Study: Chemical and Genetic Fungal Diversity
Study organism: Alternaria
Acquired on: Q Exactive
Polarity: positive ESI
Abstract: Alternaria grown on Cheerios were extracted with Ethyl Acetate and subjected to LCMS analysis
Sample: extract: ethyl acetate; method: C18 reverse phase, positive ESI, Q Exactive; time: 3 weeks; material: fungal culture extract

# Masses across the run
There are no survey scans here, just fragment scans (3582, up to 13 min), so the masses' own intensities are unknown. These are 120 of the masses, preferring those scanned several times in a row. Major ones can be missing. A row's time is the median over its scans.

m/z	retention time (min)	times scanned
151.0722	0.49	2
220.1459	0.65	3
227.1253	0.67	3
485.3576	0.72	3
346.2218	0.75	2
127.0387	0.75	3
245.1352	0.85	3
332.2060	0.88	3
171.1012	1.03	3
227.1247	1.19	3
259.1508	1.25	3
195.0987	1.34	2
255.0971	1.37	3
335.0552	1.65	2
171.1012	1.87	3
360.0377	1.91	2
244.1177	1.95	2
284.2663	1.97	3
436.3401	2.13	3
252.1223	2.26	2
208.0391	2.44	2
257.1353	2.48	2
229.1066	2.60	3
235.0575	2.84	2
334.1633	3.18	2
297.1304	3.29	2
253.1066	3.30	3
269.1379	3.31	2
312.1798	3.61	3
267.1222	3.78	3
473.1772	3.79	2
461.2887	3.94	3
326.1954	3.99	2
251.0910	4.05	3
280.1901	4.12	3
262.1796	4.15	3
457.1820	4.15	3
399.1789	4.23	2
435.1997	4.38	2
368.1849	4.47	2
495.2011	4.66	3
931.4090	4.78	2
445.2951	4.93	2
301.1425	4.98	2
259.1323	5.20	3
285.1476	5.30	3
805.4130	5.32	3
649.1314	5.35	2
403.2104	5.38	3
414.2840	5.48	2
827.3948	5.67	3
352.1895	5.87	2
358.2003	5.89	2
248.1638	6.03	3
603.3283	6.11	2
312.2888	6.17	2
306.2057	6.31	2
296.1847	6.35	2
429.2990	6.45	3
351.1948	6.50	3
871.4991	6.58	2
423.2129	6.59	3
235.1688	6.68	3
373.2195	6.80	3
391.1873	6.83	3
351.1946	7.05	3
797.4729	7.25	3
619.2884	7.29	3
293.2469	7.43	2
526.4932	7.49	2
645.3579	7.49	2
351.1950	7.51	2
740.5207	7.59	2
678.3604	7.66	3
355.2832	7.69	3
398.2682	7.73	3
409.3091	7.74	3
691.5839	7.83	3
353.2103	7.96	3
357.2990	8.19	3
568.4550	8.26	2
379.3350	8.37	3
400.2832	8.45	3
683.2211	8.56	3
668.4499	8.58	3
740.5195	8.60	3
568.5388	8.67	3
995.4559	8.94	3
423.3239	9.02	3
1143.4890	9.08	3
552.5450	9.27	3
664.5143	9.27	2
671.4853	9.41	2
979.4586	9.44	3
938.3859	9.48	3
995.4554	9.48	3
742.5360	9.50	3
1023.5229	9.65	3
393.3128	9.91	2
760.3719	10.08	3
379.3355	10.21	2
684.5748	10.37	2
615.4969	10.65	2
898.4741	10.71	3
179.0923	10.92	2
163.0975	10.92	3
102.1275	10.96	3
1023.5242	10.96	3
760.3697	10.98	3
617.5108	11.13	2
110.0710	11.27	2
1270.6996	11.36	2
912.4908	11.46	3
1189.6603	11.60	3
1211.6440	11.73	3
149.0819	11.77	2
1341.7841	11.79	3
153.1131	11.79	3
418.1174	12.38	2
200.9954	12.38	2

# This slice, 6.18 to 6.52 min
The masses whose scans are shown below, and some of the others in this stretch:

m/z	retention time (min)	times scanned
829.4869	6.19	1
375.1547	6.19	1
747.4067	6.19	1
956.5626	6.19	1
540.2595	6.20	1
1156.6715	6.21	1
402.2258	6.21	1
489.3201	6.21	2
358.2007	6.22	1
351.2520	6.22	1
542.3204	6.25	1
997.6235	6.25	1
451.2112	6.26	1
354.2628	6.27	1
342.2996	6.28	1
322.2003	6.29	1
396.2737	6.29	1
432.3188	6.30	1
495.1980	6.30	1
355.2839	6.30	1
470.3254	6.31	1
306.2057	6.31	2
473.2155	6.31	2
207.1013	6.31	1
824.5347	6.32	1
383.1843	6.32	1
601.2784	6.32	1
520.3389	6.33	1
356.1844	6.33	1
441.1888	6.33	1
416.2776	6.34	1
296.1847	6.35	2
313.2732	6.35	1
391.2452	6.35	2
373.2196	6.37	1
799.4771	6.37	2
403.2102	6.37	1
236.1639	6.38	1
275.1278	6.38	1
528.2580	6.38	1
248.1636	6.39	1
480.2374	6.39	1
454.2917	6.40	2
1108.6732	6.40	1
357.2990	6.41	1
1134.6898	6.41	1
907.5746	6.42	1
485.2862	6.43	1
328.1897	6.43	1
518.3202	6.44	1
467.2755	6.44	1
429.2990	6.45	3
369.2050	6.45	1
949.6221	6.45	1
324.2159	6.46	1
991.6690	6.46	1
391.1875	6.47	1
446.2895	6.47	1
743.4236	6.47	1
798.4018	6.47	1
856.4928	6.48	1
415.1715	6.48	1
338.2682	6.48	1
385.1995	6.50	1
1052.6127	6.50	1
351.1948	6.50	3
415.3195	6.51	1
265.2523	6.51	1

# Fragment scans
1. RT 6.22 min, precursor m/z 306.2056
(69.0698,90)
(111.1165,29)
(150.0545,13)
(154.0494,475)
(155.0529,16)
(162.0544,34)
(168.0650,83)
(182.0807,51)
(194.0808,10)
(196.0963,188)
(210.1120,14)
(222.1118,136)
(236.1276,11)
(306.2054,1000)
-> The ion is C18H28NO3+. (p = 1.00).
Peak formulas, by exact mass:
  69.0698: C5H9+
  111.1165: C8H15+
  154.0494: C7H8NO3+
  162.0544: C9H8NO2+
  168.0650: C8H10NO3+
  182.0807: C9H12NO3+
  196.0963: C10H14NO3+
  222.1118: C12H16NO3+ loss of C6H12
  306.2054: C18H28NO3+ precursor

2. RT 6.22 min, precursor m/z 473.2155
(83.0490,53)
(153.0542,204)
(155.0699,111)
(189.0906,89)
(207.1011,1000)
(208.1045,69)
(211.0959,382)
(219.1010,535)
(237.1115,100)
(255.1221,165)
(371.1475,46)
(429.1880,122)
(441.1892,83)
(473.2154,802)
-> The ion is C26H33O8+. (p = 0.95).
Peak formulas, by exact mass:
  83.0490: C5H7O+
  153.0542: C8H9O3+
  155.0699: C8H11O3+
  189.0906: C12H13O2+
  207.1011: C12H15O3+
  211.0959: C11H15O4+
  219.1010: C13H15O3+
  237.1115: C13H17O4+
  255.1221: C13H19O5+
  371.1475: C21H23O6+
  441.1892: C25H29O7+ loss of CH4O
  473.2154: C26H33O8+ precursor

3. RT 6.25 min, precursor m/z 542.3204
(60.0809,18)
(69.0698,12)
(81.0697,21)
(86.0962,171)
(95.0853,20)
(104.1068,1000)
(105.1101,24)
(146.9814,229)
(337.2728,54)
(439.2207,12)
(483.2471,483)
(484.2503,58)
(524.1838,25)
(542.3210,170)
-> Ion C26H50NNaO7P+, likely [M+Na]+ of C26H50NO7P; structure open. (p = 0.96).
Peak formulas, by exact mass:
  86.0962: C5H12N+
  104.1068: C5H14NO+
  146.9814: C2H5NaO4P+
  337.2728: C21H37O3+
  483.2471: C23H41NaO7P+ loss of C3H9N
  542.3210: C26H50NNaO7P+ precursor

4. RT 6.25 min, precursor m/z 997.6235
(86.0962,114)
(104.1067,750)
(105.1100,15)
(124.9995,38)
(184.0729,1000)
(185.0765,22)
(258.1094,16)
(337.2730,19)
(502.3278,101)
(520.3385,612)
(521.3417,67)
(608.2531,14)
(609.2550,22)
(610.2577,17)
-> Low-mass fragments fit 104.1067 C5H14NO+, 86.0962 C5H12N+.

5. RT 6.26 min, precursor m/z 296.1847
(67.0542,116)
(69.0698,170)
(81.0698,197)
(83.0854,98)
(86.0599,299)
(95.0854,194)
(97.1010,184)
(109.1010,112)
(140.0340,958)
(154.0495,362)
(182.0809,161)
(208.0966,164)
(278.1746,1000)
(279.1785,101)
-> The ion is C16H26NO4+. (p = 1.00).
Peak formulas, by exact mass:
  67.0542: C5H7+
  69.0698: C5H9+
  81.0698: C6H9+
  83.0854: C6H11+
  86.0599: C4H8NO+
  95.0854: C7H11+
  97.1010: C7H13+
  109.1010: C8H13+
  140.0340: C6H6NO3+
  154.0495: C7H8NO3+
  182.0809: C9H12NO3+
  208.0966: C11H14NO3+ loss of C5H12O
  278.1746: C16H24NO3+ loss of H2O

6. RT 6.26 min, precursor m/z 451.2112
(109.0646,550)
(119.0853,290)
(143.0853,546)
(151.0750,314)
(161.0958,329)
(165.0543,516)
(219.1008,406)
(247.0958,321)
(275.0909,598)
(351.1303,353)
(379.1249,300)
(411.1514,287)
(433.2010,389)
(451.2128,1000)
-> Ion formula probably C27H31O6+. (p = 0.63).
Peak formulas, by exact mass:
  109.0646: C7H9O+
  119.0853: C9H11+
  143.0853: C11H11+
  151.0750: C9H11O2+
  161.0958: C11H13O+
  165.0543: C9H9O3+
  219.1008: C13H15O3+
  247.0958: C14H15O4+
  275.0909: C15H15O5+
  433.2010: C27H29O5+ loss of H2O
  451.2128: C27H31O6+ precursor

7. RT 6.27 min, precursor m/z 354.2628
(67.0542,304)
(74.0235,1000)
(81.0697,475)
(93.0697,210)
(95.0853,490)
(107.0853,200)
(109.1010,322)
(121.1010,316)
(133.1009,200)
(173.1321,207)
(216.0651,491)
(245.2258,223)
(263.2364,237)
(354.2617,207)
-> The ion is C20H36NO4+. (p = 1.00).
Peak formulas, by exact mass:
  67.0542: C5H7+
  74.0235: C2H4NO2+
  81.0697: C6H9+
  93.0697: C7H9+
  95.0853: C7H11+
  107.0853: C8H11+
  109.1010: C8H13+
  121.1010: C9H13+
  133.1009: C10H13+
  173.1321: C13H17+
  245.2258: C18H29+
  263.2364: C18H31O+ loss of C2H5NO3
  354.2617: C20H36NO4+ precursor

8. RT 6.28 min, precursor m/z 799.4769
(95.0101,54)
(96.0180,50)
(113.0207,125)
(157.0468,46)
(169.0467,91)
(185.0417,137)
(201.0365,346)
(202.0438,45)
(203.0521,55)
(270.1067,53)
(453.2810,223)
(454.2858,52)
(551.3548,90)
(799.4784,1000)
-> Ion formula probably C40H72NaO14+. (p = 0.56).
Peak formulas, by exact mass:
  95.0101: C3H4NaO2+
  113.0207: C3H6NaO3+
  157.0468: C5H10NaO4+
  169.0467: C6H10NaO4+
  185.0417: C6H10NaO5+
  201.0365: C6H10NaO6+
  203.0521: C6H12NaO6+
  453.2810: C23H42NaO7+
  799.4784: C40H72NaO14+ precursor
Candidates for C40H72O14 [M+Na]+, with the chance of each:
  Roselipin 1B, CCC(C)CC(C)CC(C)C(OC1OC(CO)C(O)C(O)C1O)C(C)C=C(C)C(O)C(C)C=C(C)C(O)C(C)C=C(C)C(=O)OCC(O)C(O)C(O)CO, p=0.27
  CCC(C)CC(C)CC(C)C(OC1OC(CO)C(O)C(O)C1O)C(C)C=C(C)CC(C)(O)C=C(C)C(O)C(C)C=C(C)C(=O)OCC(O)C(O)C(O)CO, p=0.03
  not listed, p=0.70

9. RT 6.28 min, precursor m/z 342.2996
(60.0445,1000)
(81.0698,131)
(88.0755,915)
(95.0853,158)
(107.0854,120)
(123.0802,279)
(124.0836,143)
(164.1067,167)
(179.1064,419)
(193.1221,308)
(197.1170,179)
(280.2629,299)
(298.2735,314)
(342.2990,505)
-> Ion formula probably C20H40NO3+. (p = 0.78).
Peak formulas, by exact mass:
  60.0445: C2H6NO+
  81.0698: C6H9+
  88.0755: C4H10NO+
  95.0853: C7H11+
  107.0854: C8H11+
  123.0802: C8H11O+
  164.1067: C10H14NO+
  179.1064: C11H15O2+
  280.2629: C18H34NO+ loss of C2H6O2
  298.2735: C18H36NO2+ loss of C2H4O
  342.2990: C20H40NO3+ precursor

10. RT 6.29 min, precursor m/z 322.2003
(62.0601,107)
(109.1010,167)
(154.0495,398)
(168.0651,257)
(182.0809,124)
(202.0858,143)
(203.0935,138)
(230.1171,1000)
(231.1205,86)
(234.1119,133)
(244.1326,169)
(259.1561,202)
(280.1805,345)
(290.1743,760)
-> Ion C18H28NO4+, likely [M+H]+ of C18H27NO4; structure open. (p = 0.98).
Peak formulas, by exact mass:
  62.0601: C2H8NO+
  109.1010: C8H13+
  154.0495: C7H8NO3+
  168.0651: C8H10NO3+
  182.0809: C9H12NO3+
  203.0935: C12H13NO2+•
  234.1119: C13H16NO3+ loss of C5H12O
  244.1326: C15H18NO2+
  259.1561: C16H21NO2+•
  290.1743: C17H24NO3+ loss of CH4O

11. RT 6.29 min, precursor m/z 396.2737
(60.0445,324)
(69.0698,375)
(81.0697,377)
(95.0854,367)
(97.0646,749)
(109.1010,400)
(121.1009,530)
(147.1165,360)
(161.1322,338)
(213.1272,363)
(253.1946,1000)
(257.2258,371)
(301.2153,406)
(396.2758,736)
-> The ion is C22H38NO5+. (p = 1.00).
Peak formulas, by exact mass:
  60.0445: C2H6NO+
  69.0698: C5H9+
  81.0697: C6H9+
  95.0854: C7H11+
  97.0646: C6H9O+
  109.1010: C8H13+
  121.1009: C9H13+
  147.1165: C11H15+
  161.1322: C12H17+
  213.1272: C15H17O+
  253.1946: C19H25+
  257.2258: C19H29+
  301.2153: C20H29O2+
  396.2758: C22H38NO5+ precursor

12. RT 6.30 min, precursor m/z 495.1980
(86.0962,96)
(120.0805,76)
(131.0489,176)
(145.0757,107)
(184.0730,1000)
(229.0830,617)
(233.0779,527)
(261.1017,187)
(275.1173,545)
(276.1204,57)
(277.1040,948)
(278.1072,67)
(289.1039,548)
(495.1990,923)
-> Formula candidates: C24H27N6O6+, score 0.11. Low-mass fragments fit 145.0757 C9H9N2+, 120.0805 C8H10N+, 86.0962 C5H12N+.

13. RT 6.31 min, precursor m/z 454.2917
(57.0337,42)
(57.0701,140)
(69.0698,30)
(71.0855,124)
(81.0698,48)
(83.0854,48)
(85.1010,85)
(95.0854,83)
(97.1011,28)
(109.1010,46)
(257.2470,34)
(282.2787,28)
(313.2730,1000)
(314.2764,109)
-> LPE 16:0, C21H44NO7P, [M+H]+; lysophosphatidylethanolamine by its class-specific fragments.
Peak formulas, by exact mass:
  57.0337: C3H5O+
  57.0701: C4H9+
  71.0855: C5H11+
  81.0698: C6H9+
  83.0854: C6H11+
  85.1010: C6H13+
  95.0854: C7H11+
  109.1010: C8H13+
  313.2730: C19H37O3+

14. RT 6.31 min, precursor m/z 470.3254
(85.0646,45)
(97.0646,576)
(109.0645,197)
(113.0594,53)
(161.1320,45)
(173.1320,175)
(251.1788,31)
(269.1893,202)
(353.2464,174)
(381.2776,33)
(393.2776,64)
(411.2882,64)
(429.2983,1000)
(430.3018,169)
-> The ion is C29H44NO4+. Another ion of the same compound would help confirm this. (p = 0.91).
Peak formulas, by exact mass:
  85.0646: C5H9O+
  97.0646: C6H9O+
  109.0645: C7H9O+
  113.0594: C6H9O2+
  161.1320: C12H17+
  173.1320: C13H17+
  269.1893: C19H25O+
  353.2464: C24H33O2+
  393.2776: C27H37O2+ loss of C2H7NO2
  411.2882: C27H39O3+ loss of C2H5NO
  429.2983: C27H41O4+ loss of C2H3N

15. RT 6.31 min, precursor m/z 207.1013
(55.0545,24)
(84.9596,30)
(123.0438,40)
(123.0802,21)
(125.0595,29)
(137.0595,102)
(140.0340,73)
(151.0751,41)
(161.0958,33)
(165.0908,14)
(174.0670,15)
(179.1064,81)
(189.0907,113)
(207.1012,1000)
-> The ion is C12H15O3+. (p = 1.00).
Peak formulas, by exact mass:
  55.0545: C4H7+
  123.0438: C7H7O2+ loss of C5H8O
  123.0802: C8H11O+ loss of C4H4O2
  125.0595: C7H9O2+ loss of C5H6O
  137.0595: C8H9O2+ loss of C4H6O
  151.0751: C9H11O2+ loss of C3H4O
  161.0958: C11H13O+ loss of CH2O2
  165.0908: C10H13O2+ loss of C2H2O
  174.0670: C11H10O2+•
  179.1064: C11H15O2+ loss of CO
  189.0907: C12H13O2+ loss of H2O
  207.1012: C12H15O3+ precursor

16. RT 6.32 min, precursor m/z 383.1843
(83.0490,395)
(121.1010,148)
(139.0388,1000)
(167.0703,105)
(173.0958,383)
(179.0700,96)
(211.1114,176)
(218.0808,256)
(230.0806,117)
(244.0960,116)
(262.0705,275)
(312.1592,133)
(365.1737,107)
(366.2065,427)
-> Ion C23H27O5+, likely [M+H]+ of C23H26O5; structure open. (p = 0.84).
Peak formulas, by exact mass:
  83.0490: C5H7O+
  121.1010: C9H13+
  139.0388: C7H7O3+
  167.0703: C9H11O3+
  173.0958: C12H13O+
  179.0700: C10H11O3+
  211.1114: C15H15O+
  365.1737: C23H25O4+ loss of H2O

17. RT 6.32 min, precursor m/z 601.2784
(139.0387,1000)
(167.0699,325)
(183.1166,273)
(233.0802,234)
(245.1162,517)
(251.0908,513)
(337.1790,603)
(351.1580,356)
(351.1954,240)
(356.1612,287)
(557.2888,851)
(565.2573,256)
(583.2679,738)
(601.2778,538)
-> Ion formula probably C36H41O8+. (p = 0.59).
Peak formulas, by exact mass:
  139.0387: C7H7O3+
  167.0699: C9H11O3+
  183.1166: C14H15+
  233.0802: C13H13O4+
  245.1162: C15H17O3+
  251.0908: C13H15O5+
  337.1790: C22H25O3+
  351.1580: C22H23O4+
  351.1954: C23H27O3+
  356.1612: C21H24O5+•
  557.2888: C35H41O6+ loss of CO2
  565.2573: C36H37O6+ loss of 2 H2O
  583.2679: C36H39O7+ loss of H2O
  601.2778: C36H41O8+ precursor

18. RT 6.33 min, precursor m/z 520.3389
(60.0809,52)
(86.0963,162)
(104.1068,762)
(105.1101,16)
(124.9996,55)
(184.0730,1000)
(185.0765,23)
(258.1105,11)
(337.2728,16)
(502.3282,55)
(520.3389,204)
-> Elutes with scan 3, and together they fit one molecule, C26H50NO7P, as [M+Na]+ there and [M+H]+ here. LPC 18:2, C26H50NO7P, [M+H]+; lysophosphatidylcholine by its class-specific fragments.
Peak formulas, by exact mass:
  60.0809: C3H10N+
  86.0963: C5H12N+
  104.1068: C5H14NO+
  124.9996: C2H6O4P+
  184.0730: C5H15NO4P+
  502.3282: C26H49NO6P+ loss of H2O
  520.3389: C26H51NO7P+ precursor

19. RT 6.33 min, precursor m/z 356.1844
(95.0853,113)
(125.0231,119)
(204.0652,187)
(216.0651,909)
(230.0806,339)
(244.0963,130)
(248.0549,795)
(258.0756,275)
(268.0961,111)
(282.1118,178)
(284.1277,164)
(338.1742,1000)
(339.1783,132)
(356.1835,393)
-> The ion is C21H26NO4+. (p = 1.00).
Peak formulas, by exact mass:
  95.0853: C7H11+
  125.0231: C6H5O3+
  204.0652: C11H10NO3+
  216.0651: C12H10NO3+
  230.0806: C13H12NO3+
  244.0963: C14H14NO3+
  258.0756: C14H12NO4+ loss of C7H14
  268.0961: C16H14NO3+ loss of C5H12O
  282.1118: C17H16NO3+ loss of C4H10O
  284.1277: C17H18NO3+ loss of C4H8O
  338.1742: C21H24NO3+ loss of H2O
  356.1835: C21H26NO4+ precursor

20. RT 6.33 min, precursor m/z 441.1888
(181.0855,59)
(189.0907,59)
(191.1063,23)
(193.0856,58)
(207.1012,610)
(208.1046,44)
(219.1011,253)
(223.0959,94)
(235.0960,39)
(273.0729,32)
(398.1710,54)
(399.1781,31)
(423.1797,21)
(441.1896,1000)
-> Ion C25H29O7+, likely [M+H]+ of C25H28O7; structure open. (p = 0.85).
Peak formulas, by exact mass:
  181.0855: C10H13O3+
  189.0907: C12H13O2+
  193.0856: C11H13O3+
  207.1012: C12H15O3+
  219.1011: C13H15O3+
  223.0959: C12H15O4+
  235.0960: C13H15O4+
  399.1781: C23H27O6+ loss of C2H2O
  441.1896: C25H29O7+ precursor

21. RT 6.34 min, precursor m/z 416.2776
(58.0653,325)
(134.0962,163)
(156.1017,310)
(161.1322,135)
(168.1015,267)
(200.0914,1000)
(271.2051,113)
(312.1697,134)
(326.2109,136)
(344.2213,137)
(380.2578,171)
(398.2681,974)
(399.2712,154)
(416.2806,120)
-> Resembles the [M+H]+ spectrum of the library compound (CCC(C)c1c(O)c(C(=O)C2C3C(C)CC(C)CC3C=CC2C2(C)OC2C)c(O)n1C, m/z 430.2952); the precursor differs by -CH2. That gives C25H37NO4 ([M+H]+). Reads as one CH2 fewer (demethylated form or lower homolog). Treat the relationship as a lead only.
Peak formulas, by exact mass:
  156.1017: C8H14NO2+
  161.1322: C12H17+
  168.1015: C9H14NO2+
  200.0914: C9H14NO4+
  326.2109: C21H28NO2+ loss of C4H10O2
  344.2213: C21H30NO3+ loss of C4H8O
  380.2578: C25H34NO2+ loss of 2 H2O
  398.2681: C25H36NO3+ loss of H2O
  416.2806: C25H38NO4+ precursor

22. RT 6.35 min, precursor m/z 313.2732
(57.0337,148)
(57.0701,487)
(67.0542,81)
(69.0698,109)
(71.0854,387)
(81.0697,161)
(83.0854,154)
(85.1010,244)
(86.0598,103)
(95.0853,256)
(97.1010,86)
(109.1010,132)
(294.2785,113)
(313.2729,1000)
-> The ion is C19H37O3+. (p = 1.00). Likely class: Glycerolipids. May be an in-source fragment.
Peak formulas, by exact mass:
  57.0337: C3H5O+
  57.0701: C4H9+
  67.0542: C5H7+
  69.0698: C5H9+
  71.0854: C5H11+
  81.0697: C6H9+
  83.0854: C6H11+
  85.1010: C6H13+
  95.0853: C7H11+
  97.1010: C7H13+
  109.1010: C8H13+
  313.2729: C19H37O3+ precursor

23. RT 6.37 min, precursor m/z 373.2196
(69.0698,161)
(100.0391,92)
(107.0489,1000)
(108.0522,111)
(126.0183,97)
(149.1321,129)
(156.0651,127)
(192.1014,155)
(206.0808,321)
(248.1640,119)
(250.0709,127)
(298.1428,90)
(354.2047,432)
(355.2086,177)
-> The ion is C22H30NO4+. The selected precursor is its M+1 isotope peak. (p = 0.93)

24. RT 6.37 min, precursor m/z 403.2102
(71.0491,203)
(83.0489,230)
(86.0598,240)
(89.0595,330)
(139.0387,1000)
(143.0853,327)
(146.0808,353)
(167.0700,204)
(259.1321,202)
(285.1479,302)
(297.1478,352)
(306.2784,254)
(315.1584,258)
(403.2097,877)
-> [M+H]+ of C23H30O6; probably Citreoviridin, COc1cc(=O)oc(C=CC=CC=CC(C)=CC2(C)OC(C)C(C)(O)C2O)c1C or a near isomer. (p = 0.82).
Peak formulas, by exact mass:
  71.0491: C4H7O+
  83.0489: C5H7O+
  139.0387: C7H7O3+
  143.0853: C11H11+
  167.0700: C9H11O3+
  259.1321: C16H19O3+
  285.1479: C18H21O3+
  297.1478: C19H21O3+
  315.1584: C19H23O4+ loss of C4H8O2
  403.2097: C23H31O6+ precursor
Candidates for C23H30O6 [M+H]+, with the chance of each:
  Citreoviridin, COc1cc(=O)oc(C=CC=CC=CC(C)=CC2(C)OC(C)C(C)(O)C2O)c1C, p=0.48
  Citreoviridin 1b, COc1cc(C=CC=CC=CC(C)=CC2(C)OC(C)C(C)(O)C2O)oc(=O)c1C, p=0.24
  not listed, p=0.28

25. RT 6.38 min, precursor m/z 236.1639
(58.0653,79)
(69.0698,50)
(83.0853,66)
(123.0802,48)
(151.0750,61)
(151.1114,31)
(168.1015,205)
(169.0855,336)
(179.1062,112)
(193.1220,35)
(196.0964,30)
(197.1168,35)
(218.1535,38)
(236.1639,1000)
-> The ion is C14H22NO2+. (p = 0.98).
Peak formulas, by exact mass:
  58.0653: C3H8N+
  69.0698: C5H9+
  83.0853: C6H11+
  123.0802: C8H11O+
  151.0750: C9H11O2+ loss of C5H11N
  151.1114: C10H15O+ loss of C4H7NO
  168.1015: C9H14NO2+ loss of C5H8
  179.1062: C11H15O2+ loss of C3H7N
  193.1220: C12H17O2+ loss of C2H5N
  218.1535: C14H20NO+ loss of H2O
  236.1639: C14H22NO2+ precursor

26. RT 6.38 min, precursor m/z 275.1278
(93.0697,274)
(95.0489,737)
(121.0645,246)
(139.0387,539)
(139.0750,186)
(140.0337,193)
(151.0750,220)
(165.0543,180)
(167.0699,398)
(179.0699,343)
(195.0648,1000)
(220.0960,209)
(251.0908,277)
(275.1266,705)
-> The ion is C16H19O4+. (p = 0.99).
Peak formulas, by exact mass:
  93.0697: C7H9+
  95.0489: C6H7O+
  121.0645: C8H9O+
  139.0387: C7H7O3+
  139.0750: C8H11O2+
  151.0750: C9H11O2+
  165.0543: C9H9O3+
  167.0699: C9H11O3+
  179.0699: C10H11O3+ loss of C6H8O
  195.0648: C10H11O4+ loss of C6H8
  275.1266: C16H19O4+ precursor

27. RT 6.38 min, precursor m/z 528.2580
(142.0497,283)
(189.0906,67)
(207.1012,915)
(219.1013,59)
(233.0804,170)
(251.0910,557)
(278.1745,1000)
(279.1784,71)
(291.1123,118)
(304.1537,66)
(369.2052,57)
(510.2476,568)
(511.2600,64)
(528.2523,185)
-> Ion formula probably C29H38NO8+. (p = 0.83).
Peak formulas, by exact mass:
  142.0497: C6H8NO3+
  189.0906: C12H13O2+
  207.1012: C12H15O3+
  219.1013: C13H15O3+
  233.0804: C13H13O4+
  251.0910: C13H15O5+
  278.1745: C16H24NO3+
  304.1537: C17H22NO4+
  369.2052: C23H29O4+
  510.2476: C29H36NO7+ loss of H2O
  528.2523: C29H38NO8+ precursor

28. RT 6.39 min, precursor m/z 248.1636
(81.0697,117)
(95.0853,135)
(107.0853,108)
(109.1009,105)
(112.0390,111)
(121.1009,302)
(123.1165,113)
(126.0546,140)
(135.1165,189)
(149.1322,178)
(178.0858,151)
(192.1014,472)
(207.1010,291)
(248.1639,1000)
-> Ion C15H22NO2+, likely [M+H]+ of C15H21NO2; structure open. (p = 0.91).
Peak formulas, by exact mass:
  81.0697: C6H9+
  95.0853: C7H11+
  107.0853: C8H11+
  109.1009: C8H13+
  112.0390: C5H6NO2+
  121.1009: C9H13+
  123.1165: C9H15+
  126.0546: C6H8NO2+
  135.1165: C10H15+
  149.1322: C11H17+ loss of C4H5NO2
  178.0858: C10H12NO2+ loss of C5H10
  192.1014: C11H14NO2+ loss of C4H8
  248.1639: C15H22NO2+ precursor

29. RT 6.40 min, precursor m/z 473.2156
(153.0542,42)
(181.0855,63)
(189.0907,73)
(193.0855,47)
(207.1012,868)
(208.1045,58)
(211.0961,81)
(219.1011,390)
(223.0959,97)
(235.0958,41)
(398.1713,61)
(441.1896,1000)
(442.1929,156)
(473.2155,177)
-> The ion is C26H33O8+. (p = 0.95).
Peak formulas, by exact mass:
  153.0542: C8H9O3+
  181.0855: C10H13O3+
  189.0907: C12H13O2+
  193.0855: C11H13O3+
  207.1012: C12H15O3+
  211.0961: C11H15O4+
  219.1011: C13H15O3+
  223.0959: C12H15O4+
  235.0958: C13H15O4+
  441.1896: C25H29O7+ loss of CH4O
  473.2155: C26H33O8+ precursor

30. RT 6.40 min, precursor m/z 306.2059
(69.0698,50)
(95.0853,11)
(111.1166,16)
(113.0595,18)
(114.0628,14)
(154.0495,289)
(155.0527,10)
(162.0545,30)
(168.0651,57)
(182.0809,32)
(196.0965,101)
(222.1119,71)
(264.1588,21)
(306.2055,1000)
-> Ion C18H28NO3+, likely [M+H]+ of C18H27NO3; structure open. (p = 0.98).
Peak formulas, by exact mass:
  69.0698: C5H9+
  111.1166: C8H15+
  113.0595: C6H9O2+
  154.0495: C7H8NO3+
  162.0545: C9H8NO2+
  168.0651: C8H10NO3+
  182.0809: C9H12NO3+
  196.0965: C10H14NO3+
  222.1119: C12H16NO3+ loss of C6H12
  264.1588: C15H22NO3+ loss of C3H6
  306.2055: C18H28NO3+ precursor
Candidates for C18H27NO3 [M+H]+, with the chance of each:
  C=CC1(C)CC(C)CC(C)C1c1c(OC)ccn(OC)c1=O, p=0.10
  CCC1Oc2ccn(OC)c(=O)c2C2C(C)CC(C)CC12C (in silico), p=0.04
  CCCC1Oc2ccn(O)c(=O)c2C2C(C)CC(C)CC12C (in silico), p=0.03
  not listed, p=0.83

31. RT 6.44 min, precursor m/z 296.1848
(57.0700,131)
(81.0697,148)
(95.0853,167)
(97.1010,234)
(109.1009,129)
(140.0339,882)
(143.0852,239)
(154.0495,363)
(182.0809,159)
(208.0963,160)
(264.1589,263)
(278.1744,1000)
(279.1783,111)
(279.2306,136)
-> The ion is C16H26NO4+. (p = 1.00).
Peak formulas, by exact mass:
  57.0700: C4H9+
  81.0697: C6H9+
  95.0853: C7H11+
  97.1010: C7H13+
  109.1009: C8H13+
  140.0339: C6H6NO3+
  143.0852: C11H11+
  154.0495: C7H8NO3+
  182.0809: C9H12NO3+
  208.0963: C11H14NO3+ loss of C5H12O
  264.1589: C15H22NO3+ loss of CH4O
  278.1744: C16H24NO3+ loss of H2O

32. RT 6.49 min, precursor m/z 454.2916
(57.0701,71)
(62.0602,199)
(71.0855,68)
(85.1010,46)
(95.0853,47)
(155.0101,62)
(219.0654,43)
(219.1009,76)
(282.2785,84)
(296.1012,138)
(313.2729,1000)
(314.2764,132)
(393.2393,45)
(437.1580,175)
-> Fragments are those of a lysophosphatidylethanolamine. Mass fits LPE 16:0, C21H44NO7P, as [M+H]+.
Peak formulas, by exact mass:
  57.0701: C4H9+
  62.0602: C2H8NO+
  71.0855: C5H11+
  85.1010: C6H13+
  95.0853: C7H11+
  155.0101: C3H8O5P+
  219.1009: C13H15O3+
  282.2785: C18H36NO+
  313.2729: C19H37O3+
  393.2393: C19H38O6P+ loss of C2H7NO

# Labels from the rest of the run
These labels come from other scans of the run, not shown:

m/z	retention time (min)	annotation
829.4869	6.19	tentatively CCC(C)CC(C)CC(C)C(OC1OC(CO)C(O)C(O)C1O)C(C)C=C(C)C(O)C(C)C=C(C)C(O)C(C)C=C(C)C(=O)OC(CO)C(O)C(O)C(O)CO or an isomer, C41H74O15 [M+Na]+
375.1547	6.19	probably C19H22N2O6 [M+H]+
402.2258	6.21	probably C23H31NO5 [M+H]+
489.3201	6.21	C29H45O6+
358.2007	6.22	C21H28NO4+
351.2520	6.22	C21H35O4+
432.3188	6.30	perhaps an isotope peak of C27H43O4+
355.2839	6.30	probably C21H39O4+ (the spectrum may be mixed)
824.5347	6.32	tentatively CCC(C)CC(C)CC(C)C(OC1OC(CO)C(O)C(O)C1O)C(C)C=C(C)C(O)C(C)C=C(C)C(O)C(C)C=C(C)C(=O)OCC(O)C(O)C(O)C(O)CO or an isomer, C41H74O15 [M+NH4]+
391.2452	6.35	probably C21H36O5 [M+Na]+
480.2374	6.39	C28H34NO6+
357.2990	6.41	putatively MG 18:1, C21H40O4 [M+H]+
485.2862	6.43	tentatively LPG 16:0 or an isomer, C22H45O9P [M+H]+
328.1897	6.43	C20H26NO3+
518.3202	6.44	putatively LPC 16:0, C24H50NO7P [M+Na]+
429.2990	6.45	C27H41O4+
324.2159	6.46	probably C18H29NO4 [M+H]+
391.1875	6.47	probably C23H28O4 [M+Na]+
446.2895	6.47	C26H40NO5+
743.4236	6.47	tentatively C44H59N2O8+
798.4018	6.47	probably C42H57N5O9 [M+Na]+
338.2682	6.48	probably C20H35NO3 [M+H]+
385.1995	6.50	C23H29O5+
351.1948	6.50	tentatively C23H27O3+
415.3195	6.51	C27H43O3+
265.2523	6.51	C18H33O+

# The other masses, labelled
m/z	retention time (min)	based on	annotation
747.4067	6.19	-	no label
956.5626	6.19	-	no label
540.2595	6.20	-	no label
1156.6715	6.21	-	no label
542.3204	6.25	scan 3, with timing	probably [M+Na]+ of the molecule that gives 520.3389 (LPC 18:2)
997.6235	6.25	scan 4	no label
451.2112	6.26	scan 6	tentatively C27H31O6+
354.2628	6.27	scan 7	C20H36NO4+
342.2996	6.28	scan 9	tentatively C20H40NO3+
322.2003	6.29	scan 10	probably C18H27NO4 [M+H]+
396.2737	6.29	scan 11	C22H38NO5+
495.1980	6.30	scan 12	no label
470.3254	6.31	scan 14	probably C29H44NO4+
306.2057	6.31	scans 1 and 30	probably C18H27NO3 [M+H]+
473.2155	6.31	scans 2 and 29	C26H33O8+
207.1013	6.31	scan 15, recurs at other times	C12H15O3+ (perhaps background, or a peak's tail)
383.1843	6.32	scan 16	probably C23H26O5 [M+H]+
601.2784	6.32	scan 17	tentatively C36H41O8+
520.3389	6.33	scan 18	LPC 18:2, C26H50NO7P [M+H]+
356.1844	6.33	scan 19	C21H26NO4+
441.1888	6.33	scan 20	probably C25H28O7 [M+H]+
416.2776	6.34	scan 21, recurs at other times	probably C25H37NO4 [M+H]+ (perhaps background, or a peak's tail)
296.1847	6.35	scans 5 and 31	C16H26NO4+
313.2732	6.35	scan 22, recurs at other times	C19H37O3+ (perhaps background, or a peak's tail)
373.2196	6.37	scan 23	perhaps an isotope peak of C22H30NO4+
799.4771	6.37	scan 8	tentatively C40H72NaO14+
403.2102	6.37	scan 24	likely Citreoviridin or an isomer, C23H30O6 [M+H]+
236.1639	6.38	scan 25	C14H22NO2+
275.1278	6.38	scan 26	C16H19O4+
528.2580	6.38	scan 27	tentatively C29H38NO8+
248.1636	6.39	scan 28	probably C15H21NO2 [M+H]+
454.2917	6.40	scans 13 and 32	LPE 16:0, C21H44NO7P [M+H]+
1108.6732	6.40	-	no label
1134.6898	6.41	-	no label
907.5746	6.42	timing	probably [2M+H]+ of the molecule that gives 454.2917 (LPE 16:0)
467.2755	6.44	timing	probably [M+H-H2O]+ of the molecule that gives 485.2862 (tentatively LPG 16:0 or an isomer)
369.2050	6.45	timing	probably [M+H]+ of the molecule that gives 391.1875 (C23H28O4)
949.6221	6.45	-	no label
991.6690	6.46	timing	probably [2M+H]+ of the molecule that gives 518.3202 (putatively LPC 16:0)
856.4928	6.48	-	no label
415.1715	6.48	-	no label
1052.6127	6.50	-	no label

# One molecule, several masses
- At 6.33 min, 2 masses probably come from one molecule, LPC 18:2 (C26H50NO7P): 520.3389 [M+H]+ and 542.3204 [M+Na]+.
- At 6.40 min, 2 masses probably come from one molecule, LPE 16:0 (C21H44NO7P): 454.2917 [M+H]+ and 907.5746 [2M+H]+.
- At 6.43 min, 2 masses probably come from one molecule, tentatively LPG 16:0 or an isomer (C22H45O9P): 485.2862 [M+H]+ and 467.2755 [M+H-H2O]+.
- At 6.44 min, 2 masses probably come from one molecule, putatively LPC 16:0 (C24H50NO7P): 518.3202 [M+Na]+ and 991.6690 [2M+H]+.
- At 6.47 min, 2 masses probably come from one molecule, C23H28O4: 391.1875 [M+Na]+ and 369.2050 [M+H]+.